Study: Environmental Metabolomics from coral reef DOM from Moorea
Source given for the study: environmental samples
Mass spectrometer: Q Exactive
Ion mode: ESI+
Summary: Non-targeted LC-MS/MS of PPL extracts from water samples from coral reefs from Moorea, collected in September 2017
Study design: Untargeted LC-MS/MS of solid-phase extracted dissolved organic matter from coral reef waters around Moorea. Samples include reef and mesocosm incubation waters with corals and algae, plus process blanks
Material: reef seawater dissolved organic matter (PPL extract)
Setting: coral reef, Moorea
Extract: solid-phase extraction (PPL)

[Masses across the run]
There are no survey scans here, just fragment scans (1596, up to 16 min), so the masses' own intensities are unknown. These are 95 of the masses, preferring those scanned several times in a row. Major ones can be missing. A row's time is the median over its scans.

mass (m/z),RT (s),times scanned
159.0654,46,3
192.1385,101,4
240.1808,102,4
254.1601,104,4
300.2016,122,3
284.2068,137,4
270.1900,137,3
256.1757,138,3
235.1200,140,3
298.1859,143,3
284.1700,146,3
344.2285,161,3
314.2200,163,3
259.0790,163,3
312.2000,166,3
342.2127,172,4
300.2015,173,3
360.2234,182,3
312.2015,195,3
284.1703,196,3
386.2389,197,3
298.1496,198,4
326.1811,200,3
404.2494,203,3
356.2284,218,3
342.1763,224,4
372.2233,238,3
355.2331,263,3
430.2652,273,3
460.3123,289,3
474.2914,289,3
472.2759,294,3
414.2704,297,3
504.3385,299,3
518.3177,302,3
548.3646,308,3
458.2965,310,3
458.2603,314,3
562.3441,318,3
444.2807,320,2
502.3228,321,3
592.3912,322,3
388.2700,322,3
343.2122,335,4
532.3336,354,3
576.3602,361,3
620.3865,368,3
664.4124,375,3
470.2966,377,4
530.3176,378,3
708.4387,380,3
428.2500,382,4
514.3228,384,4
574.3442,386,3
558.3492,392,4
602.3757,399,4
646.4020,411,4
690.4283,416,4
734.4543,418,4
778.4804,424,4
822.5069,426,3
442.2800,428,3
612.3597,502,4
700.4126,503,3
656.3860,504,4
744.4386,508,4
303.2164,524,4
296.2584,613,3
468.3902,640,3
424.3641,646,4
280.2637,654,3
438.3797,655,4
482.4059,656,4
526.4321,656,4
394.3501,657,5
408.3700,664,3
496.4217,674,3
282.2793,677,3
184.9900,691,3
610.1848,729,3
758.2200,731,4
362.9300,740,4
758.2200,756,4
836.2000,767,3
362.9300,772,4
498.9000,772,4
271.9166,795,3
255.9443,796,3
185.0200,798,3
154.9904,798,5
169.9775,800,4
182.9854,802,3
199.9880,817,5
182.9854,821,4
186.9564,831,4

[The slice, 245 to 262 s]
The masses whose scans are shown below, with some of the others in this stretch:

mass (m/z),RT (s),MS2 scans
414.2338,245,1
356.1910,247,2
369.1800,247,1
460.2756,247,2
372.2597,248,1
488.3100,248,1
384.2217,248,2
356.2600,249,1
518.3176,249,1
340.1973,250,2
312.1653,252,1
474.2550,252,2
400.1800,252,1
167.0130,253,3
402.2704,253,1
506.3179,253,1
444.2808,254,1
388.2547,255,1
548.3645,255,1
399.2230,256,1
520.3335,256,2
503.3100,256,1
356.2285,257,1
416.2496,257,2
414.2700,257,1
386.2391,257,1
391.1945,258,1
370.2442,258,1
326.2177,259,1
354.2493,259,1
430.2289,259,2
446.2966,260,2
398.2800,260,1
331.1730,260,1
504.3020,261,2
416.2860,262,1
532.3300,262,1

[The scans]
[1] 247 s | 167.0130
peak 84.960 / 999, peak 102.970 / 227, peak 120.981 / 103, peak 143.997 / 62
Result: Likely inorganic or metal-containing ion.

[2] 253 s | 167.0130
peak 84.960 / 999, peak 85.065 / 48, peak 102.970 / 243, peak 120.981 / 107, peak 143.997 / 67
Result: Likely inorganic or metal-containing ion.

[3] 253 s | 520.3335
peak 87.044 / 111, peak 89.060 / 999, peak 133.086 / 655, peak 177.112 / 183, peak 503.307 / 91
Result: undecaethylene glycol, C22H46O12, [M+NH4]+, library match (level 2). SMILES OCCOCCOCCOCCOCCOCCOCCOCCOCCOCCOCCO. (Organooxygen compounds).
Assigned peaks: 87.044 = C4H7O2+ | 89.060 = C4H9O2+ from *CCOCCO | 503.307 = C22H47O12+

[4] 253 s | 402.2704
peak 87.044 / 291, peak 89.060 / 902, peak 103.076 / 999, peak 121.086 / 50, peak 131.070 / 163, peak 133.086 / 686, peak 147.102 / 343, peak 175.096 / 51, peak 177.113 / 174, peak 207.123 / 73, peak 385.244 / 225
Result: [M+NH4]+ of C17H36O9, probably COCCOCCOCCOCCOCCOCCOCCOCCO. Class: Organooxygen compounds.
Structure candidates for C17H36O9 [M+NH4]+, most likely first: COCCOCCOCCOCCOCCOCCOCCOCCO: 76% | not listed: 24%
Assigned peaks: 87.044 = C4H7O2+ | 89.060 = C4H9O2+ | 103.076 = C5H11O2+ from *CCOCCOC | 121.086 = C5H13O3+ | 131.070 = C6H11O3+ | 147.102 = C7H15O3+ from *CCOCCOCCOC | 175.096 = C8H15O4+ | 207.123 = C9H19O5+ | 385.244 = C17H37O9+

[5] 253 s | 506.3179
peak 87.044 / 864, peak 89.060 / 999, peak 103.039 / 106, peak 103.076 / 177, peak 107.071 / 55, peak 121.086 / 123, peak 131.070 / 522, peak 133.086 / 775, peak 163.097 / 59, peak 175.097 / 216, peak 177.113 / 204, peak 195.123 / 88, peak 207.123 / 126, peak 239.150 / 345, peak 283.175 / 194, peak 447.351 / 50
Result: C21H48NO12+; most likely C21H44O12 as [M+NH4]+. No structure assigned. Class: Organooxygen compounds.
Assigned peaks: 87.044 = C4H7O2+ | 89.060 = C4H9O2+ | 103.039 = C4H7O3+ | 103.076 = C5H11O2+ | 107.071 = C4H11O3+ | 121.086 = C5H13O3+ | 131.070 = C6H11O3+ | 163.097 = C7H15O4+ | 175.097 = C8H15O4+ | 195.123 = C8H19O5+ | 207.123 = C9H19O5+ | 239.150 = C10H23O6+ | 283.175 = C12H27O7+

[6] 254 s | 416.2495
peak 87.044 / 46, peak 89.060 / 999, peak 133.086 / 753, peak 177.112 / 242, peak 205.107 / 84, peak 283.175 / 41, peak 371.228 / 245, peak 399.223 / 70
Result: C17H38NO10+; most likely C17H34O10 as [M+NH4]+. No structure assigned.
Structure candidates for C17H34O10 [M+NH4]+, most likely first: O=COCCOCCOCCOCCOCCOCCOCCOCCO (in silico): 20% | not listed: 80%
Assigned peaks: 87.044 = C4H7O2+ | 89.060 = C4H9O2+ | 205.107 = C9H17O5+ | 283.175 = C12H27O7+ | 371.228 = C16H35O9+ | 399.223 = C17H35O10+

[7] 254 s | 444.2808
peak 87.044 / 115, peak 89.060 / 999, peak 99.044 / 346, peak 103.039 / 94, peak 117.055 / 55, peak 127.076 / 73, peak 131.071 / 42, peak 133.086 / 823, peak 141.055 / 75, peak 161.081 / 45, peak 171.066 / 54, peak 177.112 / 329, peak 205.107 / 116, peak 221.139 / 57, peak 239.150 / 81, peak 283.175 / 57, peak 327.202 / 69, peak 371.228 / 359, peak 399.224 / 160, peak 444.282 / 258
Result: C19H42NO10+; most likely C19H38O10 as [M+NH4]+. No structure assigned.
Structure candidates for C19H38O10 [M+NH4]+, most likely first: CCOC(=O)CCOCCOCCOCCOCCOCCOCCOCCO: 7% | OCCOCCOCCOCCOCCOCCOCCOCCOCC1CO1: 4% | not listed: 89%
Assigned peaks: 87.044 = C4H7O2+ | 89.060 = C4H9O2+ | 99.044 = C5H7O2+ | 103.039 = C4H7O3+ | 117.055 = C5H9O3+ | 127.076 = C7H11O2+ | 131.071 = C6H11O3+ | 141.055 = C7H9O3+ | 161.081 = C7H13O4+ | 171.066 = C8H11O4+ | 205.107 = C9H17O5+ | 221.139 = C10H21O5+ | 239.150 = C10H23O6+ | 283.175 = C12H27O7+ | 327.202 = C14H31O8+ | 371.228 = C16H35O9+ | 399.224 = C17H35O10+ | 444.282 = C19H42NO10+ precursor

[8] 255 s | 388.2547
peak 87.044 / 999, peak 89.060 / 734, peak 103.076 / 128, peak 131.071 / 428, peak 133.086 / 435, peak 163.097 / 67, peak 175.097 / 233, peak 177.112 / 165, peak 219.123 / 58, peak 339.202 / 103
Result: [M+NH4]+ of C16H34O9; a weak lead is COC(COCCOCCOCCOCCOCCOCCO)OC or something close to it. Class: Organooxygen compounds.
Assigned peaks: 87.044 = C4H7O2+ | 89.060 = C4H9O2+ | 103.076 = C5H11O2+ | 131.071 = C6H11O3+ | 163.097 = C7H15O4+ | 175.097 = C8H15O4+ | 339.202 = C15H31O8+

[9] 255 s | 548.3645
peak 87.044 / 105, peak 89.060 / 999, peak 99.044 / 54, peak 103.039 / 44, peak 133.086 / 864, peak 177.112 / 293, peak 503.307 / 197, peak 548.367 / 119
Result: C24H54NO12+; most likely C24H50O12 as [M+NH4]+. No structure assigned. Class: Organooxygen compounds.
Structure candidates for C24H50O12 [M+NH4]+, most likely first: CCOCCOCCOCCOCCOCCOCCOCCOCCOCCOCCOCCO (in silico): 13% | not listed: 87%
Assigned peaks: 87.044 = C4H7O2+ | 89.060 = C4H9O2+ | 99.044 = C5H7O2+ | 103.039 = C4H7O3+ | 503.307 = C22H47O12+ | 548.367 = C24H54NO12+ precursor

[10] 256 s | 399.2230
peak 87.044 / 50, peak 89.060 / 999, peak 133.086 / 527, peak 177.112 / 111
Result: Appears at about the same time as scan 6, and together they fit one molecule, C17H34O10, as [M+NH4]+ there and [M+H]+ here. So this ion is probably C17H35O10+.
Structure candidates for C17H34O10 [M+H]+, most likely first: O=COCCOCCOCCOCCOCCOCCOCCOCCO (in silico): 18% | O=C(O)CCOCCOCCOCCOCCOCCOCCOCCO: 9% | not listed: 73%
Assigned peaks: 87.044 = C4H7O2+ | 89.060 = C4H9O2+

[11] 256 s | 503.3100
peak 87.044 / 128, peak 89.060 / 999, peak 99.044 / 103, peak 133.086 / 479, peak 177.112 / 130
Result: Tentative formulas, best first: C21H48N2O9P+, score 0.19. Small ions: 99.044 C5H7O2+, 89.060 C4H9O2+, 87.044 C4H7O2+. Possible markers: 89.060 (polyethylene glycol unit).

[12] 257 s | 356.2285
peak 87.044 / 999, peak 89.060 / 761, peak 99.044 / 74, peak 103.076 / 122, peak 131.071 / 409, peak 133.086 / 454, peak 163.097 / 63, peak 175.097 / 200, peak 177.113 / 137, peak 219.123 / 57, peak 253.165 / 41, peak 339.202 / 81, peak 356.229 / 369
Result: C15H34NO8+; most likely C15H30O8 as [M+NH4]+. No structure assigned.
Structure candidates for C15H30O8 [M+NH4]+, most likely first: COCCOCCOCCOCCOCCOCCC(=O)OC: 40% | COCCOCCOCCOCCOCCOCCOCC=O: 4% | not listed: 56%
Assigned peaks: 87.044 = C4H7O2+ | 89.060 = C4H9O2+ | 99.044 = C5H7O2+ | 103.076 = C5H11O2+ | 131.071 = C6H11O3+ | 163.097 = C7H15O4+ | 175.097 = C8H15O4+ | 253.165 = C11H25O6+ | 339.202 = C15H31O8+ | 356.229 = C15H34NO8+ precursor

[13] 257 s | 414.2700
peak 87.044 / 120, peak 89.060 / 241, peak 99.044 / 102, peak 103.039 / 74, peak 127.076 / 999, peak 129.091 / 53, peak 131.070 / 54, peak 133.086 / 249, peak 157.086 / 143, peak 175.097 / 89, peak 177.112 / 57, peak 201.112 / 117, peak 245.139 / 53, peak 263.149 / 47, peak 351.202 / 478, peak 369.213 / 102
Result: C18H40NO9+; most likely C18H36O9 as [M+NH4]+. No structure assigned.
Assigned peaks: 87.044 = C4H7O2+ | 89.060 = C4H9O2+ | 99.044 = C5H7O2+ | 103.039 = C4H7O3+ | 127.076 = C7H11O2+ | 129.091 = C7H13O2+ | 131.070 = C6H11O3+ | 157.086 = C8H13O3+ | 175.097 = C8H15O4+ | 201.112 = C10H17O4+ | 351.202 = C16H31O8+ | 369.213 = C16H33O9+

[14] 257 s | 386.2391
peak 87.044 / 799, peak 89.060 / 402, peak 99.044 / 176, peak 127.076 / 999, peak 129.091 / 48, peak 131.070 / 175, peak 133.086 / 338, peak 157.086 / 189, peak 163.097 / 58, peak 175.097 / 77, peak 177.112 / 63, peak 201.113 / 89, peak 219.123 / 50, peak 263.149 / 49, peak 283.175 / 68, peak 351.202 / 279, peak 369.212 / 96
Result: C16H36NO9+; most likely C16H32O9 as [M+NH4]+. No structure assigned.
Assigned peaks: 87.044 = C4H7O2+ | 89.060 = C4H9O2+ | 99.044 = C5H7O2+ | 127.076 = C7H11O2+ | 129.091 = C7H13O2+ | 131.070 = C6H11O3+ | 157.086 = C8H13O3+ | 163.097 = C7H15O4+ | 175.097 = C8H15O4+ | 201.113 = C10H17O4+ | 283.175 = C12H27O7+ | 351.202 = C16H31O8+ | 369.212 = C16H33O9+

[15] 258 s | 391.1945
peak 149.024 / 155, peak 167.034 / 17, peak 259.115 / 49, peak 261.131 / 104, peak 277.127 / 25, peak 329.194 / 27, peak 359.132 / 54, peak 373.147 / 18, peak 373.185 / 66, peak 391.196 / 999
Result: Elutes with scan 14, and together they fit one molecule, C16H32O9, as [M+NH4]+ there and [M+Na]+ here. The ion is then C16H32NaO9+.
Assigned peaks: 149.024 = C8H5O3+ | 167.034 = C8H7O4+ | 259.115 = C10H20NaO6+ | 261.131 = C10H22NaO6+ | 329.194 = C15H30NaO6+ | 391.196 = C16H32NaO9+ precursor

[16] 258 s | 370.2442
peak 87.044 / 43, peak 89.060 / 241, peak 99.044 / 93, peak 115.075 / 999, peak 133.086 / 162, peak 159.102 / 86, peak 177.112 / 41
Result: C16H36NO8+; most likely C16H32O8 as [M+NH4]+. No structure assigned.
Assigned peaks: 87.044 = C4H7O2+ | 89.060 = C4H9O2+ | 99.044 = C5H7O2+ | 115.075 = C6H11O2+ | 159.102 = C8H15O3+

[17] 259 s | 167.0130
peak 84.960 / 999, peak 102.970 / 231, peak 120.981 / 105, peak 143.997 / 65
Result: Likely inorganic or metal-containing ion.

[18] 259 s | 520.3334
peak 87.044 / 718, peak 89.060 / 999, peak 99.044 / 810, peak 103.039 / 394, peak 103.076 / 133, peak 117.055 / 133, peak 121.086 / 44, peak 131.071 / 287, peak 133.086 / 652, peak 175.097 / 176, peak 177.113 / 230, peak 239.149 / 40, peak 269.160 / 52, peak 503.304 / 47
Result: [M+NH4]+ of C22H46O12; probably undecaethylene glycol, OCCOCCOCCOCCOCCOCCOCCOCCOCCOCCOCCO or a near isomer. Class: Organooxygen compounds.
Structure candidates for C22H46O12 [M+NH4]+, most likely first: undecaethylene glycol, OCCOCCOCCOCCOCCOCCOCCOCCOCCOCCOCCO: 18% | not listed: 82%
Assigned peaks: 87.044 = C4H7O2+ | 89.060 = C4H9O2+ | 99.044 = C5H7O2+ | 103.039 = C4H7O3+ | 103.076 = C5H11O2+ | 117.055 = C5H9O3+ | 121.086 = C5H13O3+ | 131.071 = C6H11O3+ | 175.097 = C8H15O4+ | 239.149 = C10H23O6+ | 269.160 = C11H25O7+

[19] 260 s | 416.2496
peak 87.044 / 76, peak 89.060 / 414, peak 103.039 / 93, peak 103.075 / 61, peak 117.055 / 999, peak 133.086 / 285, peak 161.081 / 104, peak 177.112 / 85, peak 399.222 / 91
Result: [M+NH4]+ of C17H34O10; best candidate, uncertain: COC(=O)COCCOCCOCCOCCOCCOCCOCCO. Class: Carboxylic acids and derivatives.
Structure candidates for C17H34O10 [M+NH4]+, most likely first: COC(=O)COCCOCCOCCOCCOCCOCCOCCO: 69% | O=C(O)CCOCCOCCOCCOCCOCCOCCOCCO: 4% | not listed: 27%
Assigned peaks: 87.044 = C4H7O2+ | 89.060 = C4H9O2+ | 103.039 = C4H7O3+ | 103.075 = C5H11O2+ | 117.055 = C5H9O3+ | 161.081 = C7H13O4+ | 399.222 = C17H35O10+

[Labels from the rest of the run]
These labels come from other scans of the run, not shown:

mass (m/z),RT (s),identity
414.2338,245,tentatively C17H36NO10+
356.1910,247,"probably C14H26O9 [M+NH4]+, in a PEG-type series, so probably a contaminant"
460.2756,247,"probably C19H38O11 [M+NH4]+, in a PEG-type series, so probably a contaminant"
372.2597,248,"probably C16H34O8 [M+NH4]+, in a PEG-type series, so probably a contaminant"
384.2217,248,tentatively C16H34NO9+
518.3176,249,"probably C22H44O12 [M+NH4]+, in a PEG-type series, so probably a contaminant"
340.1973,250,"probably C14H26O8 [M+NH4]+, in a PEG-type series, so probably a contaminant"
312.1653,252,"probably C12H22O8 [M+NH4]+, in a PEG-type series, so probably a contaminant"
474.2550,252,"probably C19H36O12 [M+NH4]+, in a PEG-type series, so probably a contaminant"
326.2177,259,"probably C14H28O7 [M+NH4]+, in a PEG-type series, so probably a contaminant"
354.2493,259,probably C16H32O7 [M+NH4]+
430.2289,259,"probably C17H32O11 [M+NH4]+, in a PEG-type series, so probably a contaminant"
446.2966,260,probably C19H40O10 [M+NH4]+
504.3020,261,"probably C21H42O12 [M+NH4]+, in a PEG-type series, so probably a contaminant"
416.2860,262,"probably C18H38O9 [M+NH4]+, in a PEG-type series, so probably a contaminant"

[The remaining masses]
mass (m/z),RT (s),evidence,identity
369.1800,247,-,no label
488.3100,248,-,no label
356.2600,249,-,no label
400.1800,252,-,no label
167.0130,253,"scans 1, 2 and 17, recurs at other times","probably an inorganic or metal-containing ion (perhaps background, or a peak's tail)"
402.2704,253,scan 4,"likely COCCOCCOCCOCCOCCOCCOCCOCCO, C17H36O9 [M+NH4]+, usually a lab contaminant"
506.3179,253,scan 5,probably C21H44O12 [M+NH4]+
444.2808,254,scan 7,"probably C19H38O10 [M+NH4]+, in a PEG-type series, so probably a contaminant"
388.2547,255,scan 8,"tentatively COC(COCCOCCOCCOCCOCCOCCO)OC or an isomer, C16H34O9 [M+NH4]+, usually a lab contaminant"
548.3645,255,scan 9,"probably C24H50O12 [M+NH4]+, in a PEG-type series, so probably a contaminant"
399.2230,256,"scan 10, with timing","probably [M+H]+ of the molecule that gives 416.2496 (tentatively COC(=O)COCCOCCOCCOCCOCCOCCOCCO), usually a lab contaminant"
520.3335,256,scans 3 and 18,"putatively undecaethylene glycol, C22H46O12 [M+NH4]+, usually a lab contaminant"
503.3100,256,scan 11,no label
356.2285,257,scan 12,"probably C15H30O8 [M+NH4]+, in a PEG-type series, so probably a contaminant"
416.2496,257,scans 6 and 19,"tentatively COC(=O)COCCOCCOCCOCCOCCOCCOCCO, C17H34O10 [M+NH4]+, usually a lab contaminant"
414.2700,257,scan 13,"probably C18H36O9 [M+NH4]+, in a PEG-type series, so probably a contaminant"
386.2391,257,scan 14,"probably C16H32O9 [M+NH4]+, in a PEG-type series, so probably a contaminant"
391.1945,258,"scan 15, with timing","probably [M+Na]+ of the molecule that gives 386.2391 (C16H32O9), in a PEG-type series, so probably a contaminant"
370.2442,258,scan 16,"probably C16H32O8 [M+NH4]+, in a PEG-type series, so probably a contaminant"
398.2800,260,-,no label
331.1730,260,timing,"probably [M+Na]+ of the molecule that gives 326.2177 (C14H28O7), in a PEG-type series, so probably a contaminant"
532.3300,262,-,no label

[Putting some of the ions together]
- At 257 s, 2 masses probably come from one molecule, tentatively COC(=O)COCCOCCOCCOCCOCCOCCOCCO (C17H34O10), usually a lab contaminant: 416.2496 [M+NH4]+ and 399.2230 [M+H]+.
- At 257 s, 2 masses probably come from one molecule, C16H32O9, in a PEG-type series, so probably a contaminant: 386.2391 [M+NH4]+ and 391.1945 [M+Na]+.
- At 259 s, 2 masses probably come from one molecule, C14H28O7, in a PEG-type series, so probably a contaminant: 326.2177 [M+NH4]+ and 331.1730 [M+Na]+.